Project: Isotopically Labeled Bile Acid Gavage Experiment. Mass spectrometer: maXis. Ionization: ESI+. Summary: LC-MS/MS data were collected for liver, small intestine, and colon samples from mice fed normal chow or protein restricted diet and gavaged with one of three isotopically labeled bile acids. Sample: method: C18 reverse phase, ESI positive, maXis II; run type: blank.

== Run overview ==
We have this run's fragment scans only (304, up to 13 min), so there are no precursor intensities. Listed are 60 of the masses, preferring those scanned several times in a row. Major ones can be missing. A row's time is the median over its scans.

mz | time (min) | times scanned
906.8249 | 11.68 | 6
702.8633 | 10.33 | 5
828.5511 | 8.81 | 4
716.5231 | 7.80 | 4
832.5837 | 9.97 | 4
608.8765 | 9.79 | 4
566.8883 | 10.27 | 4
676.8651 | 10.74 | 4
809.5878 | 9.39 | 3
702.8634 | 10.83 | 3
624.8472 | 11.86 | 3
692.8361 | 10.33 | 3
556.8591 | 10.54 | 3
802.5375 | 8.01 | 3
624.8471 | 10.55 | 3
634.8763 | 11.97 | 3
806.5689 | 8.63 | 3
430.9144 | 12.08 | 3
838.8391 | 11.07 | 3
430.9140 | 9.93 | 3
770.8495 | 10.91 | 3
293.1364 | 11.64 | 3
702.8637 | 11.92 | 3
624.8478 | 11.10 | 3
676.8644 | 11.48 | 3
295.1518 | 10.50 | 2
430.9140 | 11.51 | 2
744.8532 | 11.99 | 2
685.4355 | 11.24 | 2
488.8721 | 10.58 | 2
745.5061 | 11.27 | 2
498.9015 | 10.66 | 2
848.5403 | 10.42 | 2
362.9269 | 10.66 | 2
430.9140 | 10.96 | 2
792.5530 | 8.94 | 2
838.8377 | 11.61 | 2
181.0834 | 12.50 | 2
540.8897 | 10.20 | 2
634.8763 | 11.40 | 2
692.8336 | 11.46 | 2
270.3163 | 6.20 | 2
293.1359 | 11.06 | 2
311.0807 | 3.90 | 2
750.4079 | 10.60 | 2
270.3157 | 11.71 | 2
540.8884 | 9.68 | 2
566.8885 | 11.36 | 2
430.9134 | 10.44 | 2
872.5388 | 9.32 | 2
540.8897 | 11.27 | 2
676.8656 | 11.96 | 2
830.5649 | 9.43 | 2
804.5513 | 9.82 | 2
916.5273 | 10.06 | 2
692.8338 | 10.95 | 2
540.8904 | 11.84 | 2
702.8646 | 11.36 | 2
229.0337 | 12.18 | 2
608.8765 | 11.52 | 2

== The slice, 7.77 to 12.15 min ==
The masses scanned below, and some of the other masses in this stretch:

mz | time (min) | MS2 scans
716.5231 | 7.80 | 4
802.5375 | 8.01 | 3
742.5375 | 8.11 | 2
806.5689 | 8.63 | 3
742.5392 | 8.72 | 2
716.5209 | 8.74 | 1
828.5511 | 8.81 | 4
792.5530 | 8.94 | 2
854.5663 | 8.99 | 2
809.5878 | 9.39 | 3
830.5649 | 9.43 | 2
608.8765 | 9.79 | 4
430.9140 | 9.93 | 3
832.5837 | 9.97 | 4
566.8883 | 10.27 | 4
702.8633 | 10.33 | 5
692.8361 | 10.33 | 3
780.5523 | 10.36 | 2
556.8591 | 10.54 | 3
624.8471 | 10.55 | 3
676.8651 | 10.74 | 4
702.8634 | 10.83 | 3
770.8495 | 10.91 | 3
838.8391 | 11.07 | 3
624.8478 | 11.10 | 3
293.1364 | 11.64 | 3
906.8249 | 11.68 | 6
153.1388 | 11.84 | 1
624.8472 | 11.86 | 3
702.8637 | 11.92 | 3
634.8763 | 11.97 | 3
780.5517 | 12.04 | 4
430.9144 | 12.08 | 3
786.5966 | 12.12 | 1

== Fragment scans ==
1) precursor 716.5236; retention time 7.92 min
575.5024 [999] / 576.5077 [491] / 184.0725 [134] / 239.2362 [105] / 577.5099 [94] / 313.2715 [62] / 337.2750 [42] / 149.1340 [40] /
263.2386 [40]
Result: Ion formula C39H75NO8P+; adduct and structure open. Estimated probability 1.00. Class: Glycerophospholipids.
Peak assignments:
- 184.0725 C5H15NO4P+
- 239.2362 C16H31O+
- 313.2715 C19H37O3+
- 575.5024 C37H67O4+

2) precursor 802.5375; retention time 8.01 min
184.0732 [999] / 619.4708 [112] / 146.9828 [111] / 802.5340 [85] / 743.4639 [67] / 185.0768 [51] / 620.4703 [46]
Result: Ion formula C44H78NNaO8P+; adduct and structure open. Estimated probability 0.94. Class: Glycerophospholipids.
Peak assignments:
- 146.9828 C4H4O4P+
- 743.4639 C41H69NaO8P+
- 802.5340 C44H78NNaO8P+ (precursor)

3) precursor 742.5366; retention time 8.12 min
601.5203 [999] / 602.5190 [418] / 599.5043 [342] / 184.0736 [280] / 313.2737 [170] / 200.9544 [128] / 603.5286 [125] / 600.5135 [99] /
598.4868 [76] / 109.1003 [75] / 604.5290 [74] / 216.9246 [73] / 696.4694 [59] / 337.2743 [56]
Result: Ion formula C41H77NO8P+; adduct and structure open. Estimated probability 0.99. Class: Glycerophospholipids.
Peak assignments:
- 109.1003 C8H13+
- 184.0736 C5H15NO4P+
- 313.2737 C19H37O3+
- 337.2743 C21H37O3+
- 599.5043 C39H67O4+
- 601.5203 C39H69O4+
- 604.5290 C38H70NO4+

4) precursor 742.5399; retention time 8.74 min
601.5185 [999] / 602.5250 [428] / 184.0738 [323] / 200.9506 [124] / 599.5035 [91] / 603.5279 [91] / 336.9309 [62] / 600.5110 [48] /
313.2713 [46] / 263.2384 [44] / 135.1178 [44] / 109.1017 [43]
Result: Ion formula C41H77NO8P+; adduct and structure open. Estimated probability 0.99. Class: Glycerophospholipids.
Peak assignments:
- 109.1017 C8H13+
- 184.0738 C5H15NO4P+
- 313.2713 C19H37O3+
- 599.5035 C39H67O4+
- 600.5110 C35H71NO4P+
- 601.5185 C39H69O4+
- 602.5250 C35H73NO4P+

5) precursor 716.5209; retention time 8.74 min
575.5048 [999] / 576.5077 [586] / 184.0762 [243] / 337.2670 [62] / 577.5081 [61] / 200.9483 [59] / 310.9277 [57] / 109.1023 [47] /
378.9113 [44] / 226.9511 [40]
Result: Ion formula C39H75NO8P+; adduct and structure open. Estimated probability 1.00. Class: Glycerophospholipids.
Peak assignments:
- 184.0762 C12H10NO+
- 575.5048 C37H67O4+
- 576.5077 C33H71NO4P+

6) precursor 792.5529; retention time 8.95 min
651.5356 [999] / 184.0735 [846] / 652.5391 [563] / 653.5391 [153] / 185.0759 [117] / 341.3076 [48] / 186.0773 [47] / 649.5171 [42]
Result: Ion formula C45H79NO8P+; adduct and structure open. Estimated probability 1.00. Class: Glycerophospholipids.
Peak assignments:
- 184.0735 C5H15NO4P+
- 651.5356 C43H71O4+
- 652.5391 C39H75NO4P+

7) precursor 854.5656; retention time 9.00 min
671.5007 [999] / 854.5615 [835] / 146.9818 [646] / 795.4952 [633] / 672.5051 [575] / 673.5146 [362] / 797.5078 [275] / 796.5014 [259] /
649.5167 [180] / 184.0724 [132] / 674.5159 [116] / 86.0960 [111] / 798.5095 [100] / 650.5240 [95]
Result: C48H82NNaO8P+; most likely C48H82NO8P as [M+Na]+. No structure assigned. Estimated probability 0.94. Class: Glycerophospholipids.
Peak assignments:
- 86.0960 C5H12N+
- 146.9818 C2H5NaO4P+
- 672.5051 C39H72NNaO4P+
- 795.4952 C45H73NaO8P+
- 797.5078 C45H75NaO8P+
- 854.5615 C48H82NNaO8P+ (precursor)

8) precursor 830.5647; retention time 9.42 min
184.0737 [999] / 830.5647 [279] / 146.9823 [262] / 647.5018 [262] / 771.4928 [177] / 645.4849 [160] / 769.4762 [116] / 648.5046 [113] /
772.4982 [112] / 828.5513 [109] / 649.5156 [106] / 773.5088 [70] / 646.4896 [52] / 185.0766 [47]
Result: Ion formula C46H82NNaO8P+; adduct and structure open. Estimated probability 0.94. Class: Glycerophospholipids.
Peak assignments:
- 146.9823 C2H5NaO4P+
- 771.4928 C43H73NaO8P+
- 772.4982 C43H74NaO8P+•
- 773.5088 C43H75NaO8P+
- 830.5647 C46H82NNaO8P+ (precursor)

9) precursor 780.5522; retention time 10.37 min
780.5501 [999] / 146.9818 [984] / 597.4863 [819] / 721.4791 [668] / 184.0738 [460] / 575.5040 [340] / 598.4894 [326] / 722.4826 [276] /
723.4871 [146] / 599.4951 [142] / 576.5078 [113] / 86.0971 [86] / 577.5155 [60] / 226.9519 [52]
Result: Ion formula C42H80NNaO8P+; adduct and structure open. Estimated probability 0.98. Class: Glycerophospholipids.
Peak assignments:
- 86.0971 C5H12N+
- 146.9818 C2H5NaO4P+
- 575.5040 C37H67O4+
- 721.4791 C39H71NaO8P+
- 780.5501 C42H80NNaO8P+ (precursor)

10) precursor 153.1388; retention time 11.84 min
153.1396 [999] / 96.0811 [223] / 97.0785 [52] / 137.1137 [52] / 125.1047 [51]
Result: Ion formula C9H17N2+; adduct and structure open. Estimated probability 1.00. Class: Azepanes.
Peak assignments:
- 96.0811 C6H10N+
- 153.1396 C9H17N2+ (precursor)

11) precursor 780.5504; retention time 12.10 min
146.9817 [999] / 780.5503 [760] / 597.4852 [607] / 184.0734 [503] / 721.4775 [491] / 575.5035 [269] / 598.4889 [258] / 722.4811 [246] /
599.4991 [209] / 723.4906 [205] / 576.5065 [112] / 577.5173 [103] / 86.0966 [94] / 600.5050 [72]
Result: Ion formula C42H80NNaO8P+; adduct and structure open. Estimated probability 0.98. Class: Glycerophospholipids.
Peak assignments:
- 86.0966 C5H12N+
- 146.9817 C2H5NaO4P+
- 575.5035 C37H67O4+
- 721.4775 C39H71NaO8P+
- 722.4811 C39H72NaO8P+•
- 723.4906 C39H73NaO8P+
- 780.5503 C42H80NNaO8P+ (precursor)

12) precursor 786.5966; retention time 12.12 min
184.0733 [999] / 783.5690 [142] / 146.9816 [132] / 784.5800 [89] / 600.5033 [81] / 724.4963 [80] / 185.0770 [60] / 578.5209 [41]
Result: Ion formula C44H85NO8P+; adduct and structure open. Estimated probability 0.99. Class: Glycerophospholipids.
Peak assignments:
- 184.0733 C5H15NO4P+

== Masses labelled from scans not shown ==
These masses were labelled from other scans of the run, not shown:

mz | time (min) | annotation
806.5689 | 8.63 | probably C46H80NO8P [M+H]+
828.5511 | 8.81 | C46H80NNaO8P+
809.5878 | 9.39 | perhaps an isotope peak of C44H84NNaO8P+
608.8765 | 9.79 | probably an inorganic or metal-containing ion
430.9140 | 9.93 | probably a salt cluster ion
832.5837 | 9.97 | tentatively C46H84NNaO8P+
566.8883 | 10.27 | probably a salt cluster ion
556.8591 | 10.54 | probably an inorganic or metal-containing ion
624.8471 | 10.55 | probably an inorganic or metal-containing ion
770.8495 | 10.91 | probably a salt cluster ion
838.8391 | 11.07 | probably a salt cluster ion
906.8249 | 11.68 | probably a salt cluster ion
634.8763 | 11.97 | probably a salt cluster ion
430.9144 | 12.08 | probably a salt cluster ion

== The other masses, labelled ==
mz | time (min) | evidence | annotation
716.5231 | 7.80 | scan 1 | C39H75NO8P+
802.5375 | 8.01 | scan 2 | C44H78NNaO8P+
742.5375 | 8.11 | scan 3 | C41H77NO8P+
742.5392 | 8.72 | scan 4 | C41H77NO8P+
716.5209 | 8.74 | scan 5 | C39H75NO8P+
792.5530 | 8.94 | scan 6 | C45H79NO8P+
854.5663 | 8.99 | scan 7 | probably C48H82NO8P [M+Na]+
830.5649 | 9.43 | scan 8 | C46H82NNaO8P+
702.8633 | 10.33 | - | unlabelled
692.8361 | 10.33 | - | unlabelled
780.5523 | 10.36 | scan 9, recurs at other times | C42H80NNaO8P+ (perhaps background, or a peak's tail)
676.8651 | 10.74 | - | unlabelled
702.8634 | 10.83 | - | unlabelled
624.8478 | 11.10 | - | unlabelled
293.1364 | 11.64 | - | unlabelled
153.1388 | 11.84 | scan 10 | C9H17N2+
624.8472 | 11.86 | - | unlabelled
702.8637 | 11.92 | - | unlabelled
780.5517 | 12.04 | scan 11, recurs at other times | C42H80NNaO8P+ (perhaps background, or a peak's tail)
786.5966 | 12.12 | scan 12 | C44H85NO8P+